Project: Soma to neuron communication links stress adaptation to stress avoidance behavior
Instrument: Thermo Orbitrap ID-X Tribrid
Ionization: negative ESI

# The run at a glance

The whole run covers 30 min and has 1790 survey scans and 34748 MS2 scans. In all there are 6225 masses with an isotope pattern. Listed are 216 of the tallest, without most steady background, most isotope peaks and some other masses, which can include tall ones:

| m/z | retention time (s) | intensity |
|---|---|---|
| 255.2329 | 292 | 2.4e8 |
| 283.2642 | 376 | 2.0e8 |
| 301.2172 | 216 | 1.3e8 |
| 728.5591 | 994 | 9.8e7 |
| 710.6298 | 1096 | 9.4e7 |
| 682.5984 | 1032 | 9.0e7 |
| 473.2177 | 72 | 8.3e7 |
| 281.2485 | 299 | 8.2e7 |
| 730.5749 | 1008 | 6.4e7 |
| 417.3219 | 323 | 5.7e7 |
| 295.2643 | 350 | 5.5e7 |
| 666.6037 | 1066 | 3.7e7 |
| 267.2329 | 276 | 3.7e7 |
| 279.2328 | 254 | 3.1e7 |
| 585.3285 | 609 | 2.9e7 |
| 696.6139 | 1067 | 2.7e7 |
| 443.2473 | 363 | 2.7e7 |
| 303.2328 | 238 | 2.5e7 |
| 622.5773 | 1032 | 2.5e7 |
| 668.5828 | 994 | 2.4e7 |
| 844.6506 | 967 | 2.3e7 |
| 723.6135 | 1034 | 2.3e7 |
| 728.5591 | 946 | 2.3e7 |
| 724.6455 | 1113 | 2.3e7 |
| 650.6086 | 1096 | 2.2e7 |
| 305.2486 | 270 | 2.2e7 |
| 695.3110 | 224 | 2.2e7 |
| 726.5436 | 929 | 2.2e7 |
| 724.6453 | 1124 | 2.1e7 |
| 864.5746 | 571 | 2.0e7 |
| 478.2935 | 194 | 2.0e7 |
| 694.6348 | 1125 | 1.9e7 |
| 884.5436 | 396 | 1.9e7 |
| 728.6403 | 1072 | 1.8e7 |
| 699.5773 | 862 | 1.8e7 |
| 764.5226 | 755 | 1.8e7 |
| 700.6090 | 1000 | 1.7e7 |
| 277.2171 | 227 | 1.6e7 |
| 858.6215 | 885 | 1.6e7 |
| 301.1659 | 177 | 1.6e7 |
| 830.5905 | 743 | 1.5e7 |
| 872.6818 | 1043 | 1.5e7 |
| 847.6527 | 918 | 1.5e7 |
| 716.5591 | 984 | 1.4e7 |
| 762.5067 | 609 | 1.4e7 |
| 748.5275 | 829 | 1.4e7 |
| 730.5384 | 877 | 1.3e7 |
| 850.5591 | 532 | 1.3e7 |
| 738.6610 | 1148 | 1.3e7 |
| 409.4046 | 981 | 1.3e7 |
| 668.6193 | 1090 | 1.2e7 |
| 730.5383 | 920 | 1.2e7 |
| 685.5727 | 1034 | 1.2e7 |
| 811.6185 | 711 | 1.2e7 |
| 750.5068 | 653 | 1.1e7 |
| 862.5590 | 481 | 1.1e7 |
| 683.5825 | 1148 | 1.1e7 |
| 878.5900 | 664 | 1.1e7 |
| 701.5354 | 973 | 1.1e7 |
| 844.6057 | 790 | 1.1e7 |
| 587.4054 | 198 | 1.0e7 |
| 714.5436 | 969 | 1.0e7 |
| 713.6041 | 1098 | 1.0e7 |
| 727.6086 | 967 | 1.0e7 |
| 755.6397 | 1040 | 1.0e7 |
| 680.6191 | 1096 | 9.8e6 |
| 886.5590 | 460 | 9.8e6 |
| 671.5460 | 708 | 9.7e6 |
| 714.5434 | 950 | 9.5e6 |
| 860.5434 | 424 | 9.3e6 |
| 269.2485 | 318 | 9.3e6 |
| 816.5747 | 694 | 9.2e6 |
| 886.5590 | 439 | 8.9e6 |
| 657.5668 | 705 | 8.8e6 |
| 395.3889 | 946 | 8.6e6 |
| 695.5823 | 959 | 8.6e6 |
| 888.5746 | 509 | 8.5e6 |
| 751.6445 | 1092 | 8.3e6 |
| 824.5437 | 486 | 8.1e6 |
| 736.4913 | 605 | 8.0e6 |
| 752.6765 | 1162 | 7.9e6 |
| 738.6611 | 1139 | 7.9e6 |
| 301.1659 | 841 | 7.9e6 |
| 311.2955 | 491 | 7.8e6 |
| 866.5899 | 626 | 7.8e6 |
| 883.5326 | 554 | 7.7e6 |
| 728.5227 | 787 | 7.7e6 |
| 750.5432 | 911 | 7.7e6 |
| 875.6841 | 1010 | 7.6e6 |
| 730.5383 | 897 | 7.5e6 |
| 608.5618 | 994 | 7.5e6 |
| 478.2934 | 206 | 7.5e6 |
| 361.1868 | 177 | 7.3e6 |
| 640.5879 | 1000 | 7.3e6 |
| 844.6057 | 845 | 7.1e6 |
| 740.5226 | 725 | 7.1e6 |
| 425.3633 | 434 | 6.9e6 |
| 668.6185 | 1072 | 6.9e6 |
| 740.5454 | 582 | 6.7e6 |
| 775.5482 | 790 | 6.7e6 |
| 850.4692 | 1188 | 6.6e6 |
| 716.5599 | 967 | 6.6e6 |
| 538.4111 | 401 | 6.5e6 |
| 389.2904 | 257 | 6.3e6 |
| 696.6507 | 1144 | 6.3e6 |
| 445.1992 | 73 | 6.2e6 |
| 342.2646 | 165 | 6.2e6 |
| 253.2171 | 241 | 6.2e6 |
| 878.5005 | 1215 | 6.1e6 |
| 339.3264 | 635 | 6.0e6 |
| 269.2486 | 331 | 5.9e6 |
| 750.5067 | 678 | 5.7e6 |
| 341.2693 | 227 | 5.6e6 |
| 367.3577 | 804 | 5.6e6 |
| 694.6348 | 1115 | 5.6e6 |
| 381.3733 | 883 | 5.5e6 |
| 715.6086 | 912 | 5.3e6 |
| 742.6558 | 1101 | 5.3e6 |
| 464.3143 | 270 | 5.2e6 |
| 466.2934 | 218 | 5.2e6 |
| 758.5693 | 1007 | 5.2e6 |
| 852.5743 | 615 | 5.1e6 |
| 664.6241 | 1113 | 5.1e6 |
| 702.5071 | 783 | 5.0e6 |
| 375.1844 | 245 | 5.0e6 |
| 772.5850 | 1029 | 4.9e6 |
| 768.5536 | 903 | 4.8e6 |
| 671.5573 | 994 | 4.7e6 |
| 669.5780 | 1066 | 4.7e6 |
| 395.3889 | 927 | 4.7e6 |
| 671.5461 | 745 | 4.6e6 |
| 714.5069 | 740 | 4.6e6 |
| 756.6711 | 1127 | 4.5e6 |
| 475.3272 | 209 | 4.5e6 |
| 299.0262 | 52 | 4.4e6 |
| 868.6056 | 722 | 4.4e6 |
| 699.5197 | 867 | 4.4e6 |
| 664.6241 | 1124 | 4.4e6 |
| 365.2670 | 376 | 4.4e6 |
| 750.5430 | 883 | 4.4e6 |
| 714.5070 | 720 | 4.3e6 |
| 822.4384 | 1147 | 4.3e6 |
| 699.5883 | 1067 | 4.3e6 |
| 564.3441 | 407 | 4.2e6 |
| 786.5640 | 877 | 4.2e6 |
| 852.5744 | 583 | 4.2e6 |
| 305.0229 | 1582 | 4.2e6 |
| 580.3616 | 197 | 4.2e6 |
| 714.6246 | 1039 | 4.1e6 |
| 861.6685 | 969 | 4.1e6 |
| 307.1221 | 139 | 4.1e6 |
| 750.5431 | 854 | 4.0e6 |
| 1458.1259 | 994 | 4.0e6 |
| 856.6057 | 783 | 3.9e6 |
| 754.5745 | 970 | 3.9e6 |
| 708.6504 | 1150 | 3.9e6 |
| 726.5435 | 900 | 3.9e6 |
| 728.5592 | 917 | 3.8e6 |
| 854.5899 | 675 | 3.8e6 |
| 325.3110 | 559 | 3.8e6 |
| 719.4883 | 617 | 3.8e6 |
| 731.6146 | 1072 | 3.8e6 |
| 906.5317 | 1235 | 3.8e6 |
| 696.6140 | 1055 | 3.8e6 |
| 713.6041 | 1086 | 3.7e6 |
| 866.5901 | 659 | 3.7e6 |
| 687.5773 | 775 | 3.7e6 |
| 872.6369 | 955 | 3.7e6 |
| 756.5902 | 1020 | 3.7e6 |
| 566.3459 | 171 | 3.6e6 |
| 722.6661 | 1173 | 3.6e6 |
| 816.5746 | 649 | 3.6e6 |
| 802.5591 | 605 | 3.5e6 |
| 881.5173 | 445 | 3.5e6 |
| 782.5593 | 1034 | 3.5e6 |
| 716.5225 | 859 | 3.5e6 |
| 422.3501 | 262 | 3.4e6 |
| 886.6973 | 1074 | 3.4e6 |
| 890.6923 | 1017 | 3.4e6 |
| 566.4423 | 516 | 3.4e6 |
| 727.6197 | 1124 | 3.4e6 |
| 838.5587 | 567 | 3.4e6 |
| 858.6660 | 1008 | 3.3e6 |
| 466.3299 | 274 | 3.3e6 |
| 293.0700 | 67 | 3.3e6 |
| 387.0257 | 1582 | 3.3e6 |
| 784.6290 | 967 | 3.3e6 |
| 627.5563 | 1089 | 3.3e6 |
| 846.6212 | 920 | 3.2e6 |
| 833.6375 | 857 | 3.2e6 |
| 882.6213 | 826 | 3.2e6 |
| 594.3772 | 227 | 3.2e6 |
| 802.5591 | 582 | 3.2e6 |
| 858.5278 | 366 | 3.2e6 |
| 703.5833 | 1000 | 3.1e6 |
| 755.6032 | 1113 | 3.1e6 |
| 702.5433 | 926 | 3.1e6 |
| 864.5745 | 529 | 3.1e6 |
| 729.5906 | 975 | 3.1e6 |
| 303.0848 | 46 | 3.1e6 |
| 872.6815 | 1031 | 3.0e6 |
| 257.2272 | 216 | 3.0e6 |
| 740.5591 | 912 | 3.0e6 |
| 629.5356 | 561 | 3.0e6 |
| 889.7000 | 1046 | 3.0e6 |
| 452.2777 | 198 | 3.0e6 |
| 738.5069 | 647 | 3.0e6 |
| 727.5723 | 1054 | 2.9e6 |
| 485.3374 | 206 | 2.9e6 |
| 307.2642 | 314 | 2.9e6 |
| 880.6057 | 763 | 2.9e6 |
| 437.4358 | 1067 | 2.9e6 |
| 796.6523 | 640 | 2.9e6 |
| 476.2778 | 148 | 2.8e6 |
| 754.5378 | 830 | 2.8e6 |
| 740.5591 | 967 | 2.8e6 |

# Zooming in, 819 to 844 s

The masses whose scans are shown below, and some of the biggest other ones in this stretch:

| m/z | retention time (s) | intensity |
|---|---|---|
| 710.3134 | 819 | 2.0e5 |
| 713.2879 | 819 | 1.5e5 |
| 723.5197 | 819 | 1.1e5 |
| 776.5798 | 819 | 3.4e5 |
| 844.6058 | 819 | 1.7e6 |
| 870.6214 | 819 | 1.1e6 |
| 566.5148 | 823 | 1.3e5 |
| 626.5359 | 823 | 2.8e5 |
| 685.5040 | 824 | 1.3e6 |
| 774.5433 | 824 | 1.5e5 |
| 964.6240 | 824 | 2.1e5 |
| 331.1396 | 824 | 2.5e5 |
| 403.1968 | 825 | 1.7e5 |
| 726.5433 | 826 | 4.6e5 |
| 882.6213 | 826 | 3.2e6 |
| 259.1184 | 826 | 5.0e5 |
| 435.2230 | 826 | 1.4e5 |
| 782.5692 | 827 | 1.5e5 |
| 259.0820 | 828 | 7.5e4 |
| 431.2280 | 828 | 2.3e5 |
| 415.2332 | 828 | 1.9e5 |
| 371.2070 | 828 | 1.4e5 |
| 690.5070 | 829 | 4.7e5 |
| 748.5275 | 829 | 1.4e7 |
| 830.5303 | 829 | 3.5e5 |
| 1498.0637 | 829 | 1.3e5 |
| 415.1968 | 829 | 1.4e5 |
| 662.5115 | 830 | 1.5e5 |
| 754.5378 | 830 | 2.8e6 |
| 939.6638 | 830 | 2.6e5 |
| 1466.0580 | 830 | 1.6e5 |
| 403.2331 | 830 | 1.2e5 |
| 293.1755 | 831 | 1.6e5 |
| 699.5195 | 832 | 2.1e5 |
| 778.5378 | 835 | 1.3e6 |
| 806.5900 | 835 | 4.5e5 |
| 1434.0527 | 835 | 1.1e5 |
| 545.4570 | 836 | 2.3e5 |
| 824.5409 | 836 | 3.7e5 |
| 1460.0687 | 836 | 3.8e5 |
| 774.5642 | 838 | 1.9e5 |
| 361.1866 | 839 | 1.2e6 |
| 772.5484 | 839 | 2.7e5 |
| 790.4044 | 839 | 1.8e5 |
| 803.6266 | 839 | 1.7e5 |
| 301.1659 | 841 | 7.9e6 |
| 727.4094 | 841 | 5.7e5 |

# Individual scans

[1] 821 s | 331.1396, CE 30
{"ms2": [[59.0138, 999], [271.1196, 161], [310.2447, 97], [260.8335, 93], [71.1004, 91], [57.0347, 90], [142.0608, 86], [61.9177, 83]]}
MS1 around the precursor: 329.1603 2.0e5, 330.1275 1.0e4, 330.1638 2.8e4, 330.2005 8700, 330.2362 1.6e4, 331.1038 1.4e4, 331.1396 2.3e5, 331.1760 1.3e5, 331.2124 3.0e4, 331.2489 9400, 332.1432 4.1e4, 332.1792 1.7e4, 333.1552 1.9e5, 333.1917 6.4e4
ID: Fragments: 271.1196 C13H19O6-, 59.0138 C2H3O2-, 57.0347 C3H5O-. Ion formula C15H23O8-; adduct and structure open.

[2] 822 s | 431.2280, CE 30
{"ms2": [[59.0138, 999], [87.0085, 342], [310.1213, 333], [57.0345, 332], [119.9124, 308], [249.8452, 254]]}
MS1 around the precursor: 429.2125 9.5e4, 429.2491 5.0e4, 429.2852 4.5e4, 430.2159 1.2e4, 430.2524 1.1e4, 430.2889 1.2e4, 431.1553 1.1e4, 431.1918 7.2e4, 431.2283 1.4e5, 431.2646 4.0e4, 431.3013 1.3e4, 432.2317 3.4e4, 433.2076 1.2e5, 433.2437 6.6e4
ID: Ion formula C21H35O9-; adduct and structure open.

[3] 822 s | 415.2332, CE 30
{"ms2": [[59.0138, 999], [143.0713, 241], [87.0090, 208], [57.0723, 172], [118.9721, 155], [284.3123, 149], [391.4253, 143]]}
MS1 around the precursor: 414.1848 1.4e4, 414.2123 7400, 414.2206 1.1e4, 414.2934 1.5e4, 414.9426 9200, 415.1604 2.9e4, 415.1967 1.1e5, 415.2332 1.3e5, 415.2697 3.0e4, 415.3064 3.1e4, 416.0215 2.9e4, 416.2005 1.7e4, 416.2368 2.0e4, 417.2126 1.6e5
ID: Ion formula C21H35O8-; adduct and structure open.

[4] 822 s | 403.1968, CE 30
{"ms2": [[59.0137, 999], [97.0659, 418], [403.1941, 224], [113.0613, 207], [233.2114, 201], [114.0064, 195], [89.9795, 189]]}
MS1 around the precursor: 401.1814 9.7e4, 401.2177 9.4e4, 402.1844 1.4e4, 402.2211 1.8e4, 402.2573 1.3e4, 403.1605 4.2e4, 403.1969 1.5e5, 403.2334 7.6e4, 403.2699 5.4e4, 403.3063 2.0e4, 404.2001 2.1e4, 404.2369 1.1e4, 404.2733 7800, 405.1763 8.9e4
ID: Ion formula C19H31O9-; adduct and structure open.

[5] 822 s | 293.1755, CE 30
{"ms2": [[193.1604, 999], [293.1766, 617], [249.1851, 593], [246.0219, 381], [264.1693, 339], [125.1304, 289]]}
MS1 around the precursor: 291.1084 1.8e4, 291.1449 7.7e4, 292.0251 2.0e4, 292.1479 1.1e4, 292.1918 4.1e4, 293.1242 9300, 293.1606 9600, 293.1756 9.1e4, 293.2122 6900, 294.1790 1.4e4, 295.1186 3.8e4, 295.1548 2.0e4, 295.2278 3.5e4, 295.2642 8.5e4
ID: Ion formula C17H25O4-; adduct and structure open.

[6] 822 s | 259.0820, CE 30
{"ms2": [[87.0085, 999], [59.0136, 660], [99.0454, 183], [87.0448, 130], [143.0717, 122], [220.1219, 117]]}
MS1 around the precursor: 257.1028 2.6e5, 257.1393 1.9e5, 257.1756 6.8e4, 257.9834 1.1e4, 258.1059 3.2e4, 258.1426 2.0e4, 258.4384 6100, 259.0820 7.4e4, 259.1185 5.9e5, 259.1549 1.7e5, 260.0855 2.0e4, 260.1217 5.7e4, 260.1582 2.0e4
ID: Fragment formulas: 87.0085 C3H3O3-, 59.0136 C2H3O2-. Ion formula C11H15O7-; adduct and structure open.

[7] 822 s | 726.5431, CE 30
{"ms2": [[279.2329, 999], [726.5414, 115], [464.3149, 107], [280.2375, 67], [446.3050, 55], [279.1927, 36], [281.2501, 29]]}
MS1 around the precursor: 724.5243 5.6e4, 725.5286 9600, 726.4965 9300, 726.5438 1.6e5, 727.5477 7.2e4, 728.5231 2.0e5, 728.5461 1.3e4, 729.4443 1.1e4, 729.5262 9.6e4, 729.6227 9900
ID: Ion C41H77NO7P-, likely [M-H]- of C41H78NO7P; structure open.

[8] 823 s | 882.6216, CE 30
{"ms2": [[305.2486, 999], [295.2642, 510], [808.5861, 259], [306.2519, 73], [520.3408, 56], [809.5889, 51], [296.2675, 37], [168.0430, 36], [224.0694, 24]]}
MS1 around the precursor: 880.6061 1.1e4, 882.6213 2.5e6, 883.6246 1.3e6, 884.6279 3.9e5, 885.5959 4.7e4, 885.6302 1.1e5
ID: Level 3: PC 19:1_20:3 | C47H86NO8P | [M+CH3COO]-. Chain lengths come from the fragments; sn-positions and double-bond positions are open.

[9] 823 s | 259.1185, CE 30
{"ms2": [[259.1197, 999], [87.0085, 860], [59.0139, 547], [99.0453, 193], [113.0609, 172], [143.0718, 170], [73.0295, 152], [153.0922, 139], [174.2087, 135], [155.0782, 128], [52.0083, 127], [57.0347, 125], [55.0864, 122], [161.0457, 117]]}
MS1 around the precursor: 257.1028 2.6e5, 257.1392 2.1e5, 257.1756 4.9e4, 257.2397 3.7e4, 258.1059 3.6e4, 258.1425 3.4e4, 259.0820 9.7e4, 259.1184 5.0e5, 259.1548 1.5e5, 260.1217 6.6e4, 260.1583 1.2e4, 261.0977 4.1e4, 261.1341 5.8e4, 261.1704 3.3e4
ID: Fragments: 113.0609 C6H9O2-, 99.0453 C5H7O2-, 87.0085 C3H3O3-, 59.0139 C2H3O2-. Ion formula C12H19O6-; adduct and structure open.

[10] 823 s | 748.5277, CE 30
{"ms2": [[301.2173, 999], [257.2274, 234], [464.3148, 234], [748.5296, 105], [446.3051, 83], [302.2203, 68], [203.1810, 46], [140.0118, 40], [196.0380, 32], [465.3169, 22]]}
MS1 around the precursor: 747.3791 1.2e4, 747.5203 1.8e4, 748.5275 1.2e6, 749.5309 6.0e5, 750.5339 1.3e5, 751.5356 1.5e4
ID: Assigned ions: 464.3148 C23H47NO6P-, 301.2173 C20H29O2-, 257.2274 C19H29-. Ion formula C43H75NO7P-; adduct and structure open.

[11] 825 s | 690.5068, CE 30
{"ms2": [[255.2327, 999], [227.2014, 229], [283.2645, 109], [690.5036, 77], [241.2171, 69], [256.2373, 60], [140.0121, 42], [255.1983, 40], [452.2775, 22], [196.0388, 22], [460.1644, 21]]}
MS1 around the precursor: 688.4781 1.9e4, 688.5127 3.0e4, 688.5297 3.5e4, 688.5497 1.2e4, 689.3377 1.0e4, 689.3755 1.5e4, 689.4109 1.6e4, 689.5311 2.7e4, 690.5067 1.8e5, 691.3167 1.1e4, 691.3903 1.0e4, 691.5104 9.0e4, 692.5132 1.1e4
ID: Assigned ions: 283.2645 C18H35O2-, 255.2327 C16H31O2-, 241.2171 C15H29O2-, 227.2014 C14H27O2-, 140.0121 C2H7NO4P-. PE 16:0_16:0, C37H74NO8P, [M-H]-; phosphatidylethanolamine by its class-specific fragments. The spectrum gives chain length, not branching or attachment site.

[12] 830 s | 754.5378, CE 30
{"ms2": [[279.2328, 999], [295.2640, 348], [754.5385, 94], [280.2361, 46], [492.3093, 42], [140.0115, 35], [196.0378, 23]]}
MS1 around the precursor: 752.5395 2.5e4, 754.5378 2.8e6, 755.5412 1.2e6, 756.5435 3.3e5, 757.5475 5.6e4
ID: Assigned product ions: 492.3093 C24H47NO7P-, 295.2640 C19H35O2-, 279.2328 C18H31O2-. Fragments are those of a phosphatidylethanolamine. Mass fits PE 18:2_19:1, C42H78NO8P, as [M-H]-.

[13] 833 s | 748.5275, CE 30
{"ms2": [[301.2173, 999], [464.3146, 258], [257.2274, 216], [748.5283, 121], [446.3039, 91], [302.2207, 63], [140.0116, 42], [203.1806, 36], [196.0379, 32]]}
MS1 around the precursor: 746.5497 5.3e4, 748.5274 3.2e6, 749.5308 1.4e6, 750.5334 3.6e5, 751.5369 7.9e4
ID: Peaks explained: 464.3146 C23H47NO6P-, 446.3039 C23H45NO5P-, 301.2173 C20H29O2-, 257.2274 C19H29-. Ion formula C43H75NO7P-; adduct and structure open.

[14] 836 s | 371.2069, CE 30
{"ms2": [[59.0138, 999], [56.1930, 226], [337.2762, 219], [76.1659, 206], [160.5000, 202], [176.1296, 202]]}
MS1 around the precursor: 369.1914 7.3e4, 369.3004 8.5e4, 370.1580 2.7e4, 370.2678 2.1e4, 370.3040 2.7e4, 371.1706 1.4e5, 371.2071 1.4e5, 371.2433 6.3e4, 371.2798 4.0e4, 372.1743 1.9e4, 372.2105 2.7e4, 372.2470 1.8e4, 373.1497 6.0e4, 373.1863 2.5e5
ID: Ion formula C19H31O7-; adduct and structure open. Much of the strong signal is not assigned to this ion. The spectrum may be mixed.

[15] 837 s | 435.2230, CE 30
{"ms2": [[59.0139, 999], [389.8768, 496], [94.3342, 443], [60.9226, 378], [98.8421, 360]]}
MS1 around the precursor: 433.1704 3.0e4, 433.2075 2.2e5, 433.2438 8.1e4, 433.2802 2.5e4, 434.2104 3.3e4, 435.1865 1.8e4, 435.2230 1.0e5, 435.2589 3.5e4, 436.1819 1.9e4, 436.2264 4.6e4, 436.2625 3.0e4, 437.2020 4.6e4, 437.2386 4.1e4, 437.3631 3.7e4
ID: Ion formula probably C20H35O10-. Much of the strong signal is not assigned to this ion.

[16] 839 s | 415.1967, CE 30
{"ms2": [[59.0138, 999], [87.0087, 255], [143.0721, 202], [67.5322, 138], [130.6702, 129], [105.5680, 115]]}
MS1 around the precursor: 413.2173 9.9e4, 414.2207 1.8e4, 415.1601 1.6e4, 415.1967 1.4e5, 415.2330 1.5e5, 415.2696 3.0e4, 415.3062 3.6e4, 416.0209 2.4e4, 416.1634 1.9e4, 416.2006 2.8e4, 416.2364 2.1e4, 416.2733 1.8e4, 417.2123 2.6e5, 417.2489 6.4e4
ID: Ion formula probably C20H31O9-. The spectrum may be mixed.

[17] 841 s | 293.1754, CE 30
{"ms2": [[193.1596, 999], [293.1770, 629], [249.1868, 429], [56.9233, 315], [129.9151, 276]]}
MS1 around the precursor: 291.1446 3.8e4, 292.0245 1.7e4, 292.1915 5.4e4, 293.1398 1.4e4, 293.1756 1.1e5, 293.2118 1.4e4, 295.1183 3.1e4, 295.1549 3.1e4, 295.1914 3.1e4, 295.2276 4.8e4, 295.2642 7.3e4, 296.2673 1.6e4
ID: Mass differences fit CO2 to 249.1868. Ion C17H25O4-, likely [M-H]- of C17H26O4; structure open.

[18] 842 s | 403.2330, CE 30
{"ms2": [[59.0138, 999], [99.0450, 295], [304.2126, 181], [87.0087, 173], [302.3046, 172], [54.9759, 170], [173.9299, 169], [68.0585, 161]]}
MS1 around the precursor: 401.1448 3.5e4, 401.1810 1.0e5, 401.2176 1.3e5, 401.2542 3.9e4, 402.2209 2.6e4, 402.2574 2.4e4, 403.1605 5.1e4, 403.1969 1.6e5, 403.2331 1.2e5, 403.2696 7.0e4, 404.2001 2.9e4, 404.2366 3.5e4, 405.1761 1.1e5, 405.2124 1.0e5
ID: Ion formula C20H35O8-; adduct and structure open. This scan alone may not settle the call. The spectrum may be mixed.

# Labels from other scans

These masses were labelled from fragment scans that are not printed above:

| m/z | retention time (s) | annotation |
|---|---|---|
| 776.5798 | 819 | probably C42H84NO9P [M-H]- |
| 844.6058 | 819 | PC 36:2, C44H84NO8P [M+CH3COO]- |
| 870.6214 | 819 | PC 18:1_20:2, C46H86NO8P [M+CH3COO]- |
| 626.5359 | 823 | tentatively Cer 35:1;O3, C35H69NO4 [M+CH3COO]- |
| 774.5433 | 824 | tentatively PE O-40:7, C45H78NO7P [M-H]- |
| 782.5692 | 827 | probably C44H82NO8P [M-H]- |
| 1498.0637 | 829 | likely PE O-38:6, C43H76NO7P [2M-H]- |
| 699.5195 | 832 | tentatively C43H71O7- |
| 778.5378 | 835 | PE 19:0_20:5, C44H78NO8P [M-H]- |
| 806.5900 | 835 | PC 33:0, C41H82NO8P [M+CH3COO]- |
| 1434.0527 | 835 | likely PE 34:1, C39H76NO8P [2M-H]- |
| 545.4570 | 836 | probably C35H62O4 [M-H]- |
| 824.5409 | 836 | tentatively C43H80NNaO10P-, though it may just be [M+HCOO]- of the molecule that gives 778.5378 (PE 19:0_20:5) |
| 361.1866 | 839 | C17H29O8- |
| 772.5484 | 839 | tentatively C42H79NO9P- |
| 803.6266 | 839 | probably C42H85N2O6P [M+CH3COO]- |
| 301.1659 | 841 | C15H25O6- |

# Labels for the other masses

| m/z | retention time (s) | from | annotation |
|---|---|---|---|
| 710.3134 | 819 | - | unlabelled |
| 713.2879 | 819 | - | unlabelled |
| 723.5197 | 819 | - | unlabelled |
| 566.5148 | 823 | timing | probably [M-H]- of the molecule that gives 626.5359 (tentatively Cer 35:1;O3) |
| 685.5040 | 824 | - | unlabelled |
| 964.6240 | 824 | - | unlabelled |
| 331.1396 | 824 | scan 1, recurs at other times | C15H23O8- (perhaps background, or a peak's tail) |
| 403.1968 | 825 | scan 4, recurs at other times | C19H31O9- (perhaps background, or a peak's tail) |
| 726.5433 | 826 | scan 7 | probably C41H78NO7P [M-H]- |
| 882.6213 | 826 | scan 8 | PC 19:1_20:3, C47H86NO8P [M+CH3COO]- |
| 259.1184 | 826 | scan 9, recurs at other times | C12H19O6- (perhaps background, or a peak's tail) |
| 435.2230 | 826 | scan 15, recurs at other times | tentatively C20H35O10- (the spectrum may be mixed) (perhaps background, or a peak's tail) |
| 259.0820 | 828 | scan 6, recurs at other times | C11H15O7- (perhaps background, or a peak's tail) |
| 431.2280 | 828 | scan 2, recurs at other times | C21H35O9- (perhaps background, or a peak's tail) |
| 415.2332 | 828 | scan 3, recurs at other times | C21H35O8- (perhaps background, or a peak's tail) |
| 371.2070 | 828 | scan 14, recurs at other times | probably C19H31O7- (the spectrum may be mixed) (perhaps background, or a peak's tail) |
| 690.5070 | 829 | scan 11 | PE 16:0_16:0, C37H74NO8P [M-H]- |
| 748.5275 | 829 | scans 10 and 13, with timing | probably [M-H]- of the molecule that gives 1498.0637 (likely PE O-38:6) |
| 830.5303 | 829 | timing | probably [M-H+CH3COONa]- of the molecule that gives 1498.0637 (likely PE O-38:6) |
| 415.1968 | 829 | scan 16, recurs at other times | tentatively C20H31O9- (the spectrum may be mixed) (perhaps background, or a peak's tail) |
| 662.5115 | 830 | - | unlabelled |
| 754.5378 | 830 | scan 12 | PE 18:2_19:1, C42H78NO8P [M-H]- |
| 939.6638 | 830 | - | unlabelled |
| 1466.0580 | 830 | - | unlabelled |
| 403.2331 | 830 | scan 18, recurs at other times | probably C20H35O8- (the spectrum may be mixed) (perhaps background, or a peak's tail) |
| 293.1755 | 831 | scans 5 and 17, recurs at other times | probably C17H26O4 [M-H]- (perhaps background, or a peak's tail) |
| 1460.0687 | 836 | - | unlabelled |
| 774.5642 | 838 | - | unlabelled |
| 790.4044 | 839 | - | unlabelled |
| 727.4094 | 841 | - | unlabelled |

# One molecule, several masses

- At 823 s, 2 masses probably come from one molecule, tentatively Cer 35:1;O3 (C35H69NO4): 626.5359 [M+CH3COO]- and 566.5148 [M-H]-.
- At 829 s, 3 masses probably come from one molecule, likely PE O-38:6 (C43H76NO7P): 1498.0637 [2M-H]-, 748.5275 [M-H]- and 830.5303 [M-H+CH3COONa]-.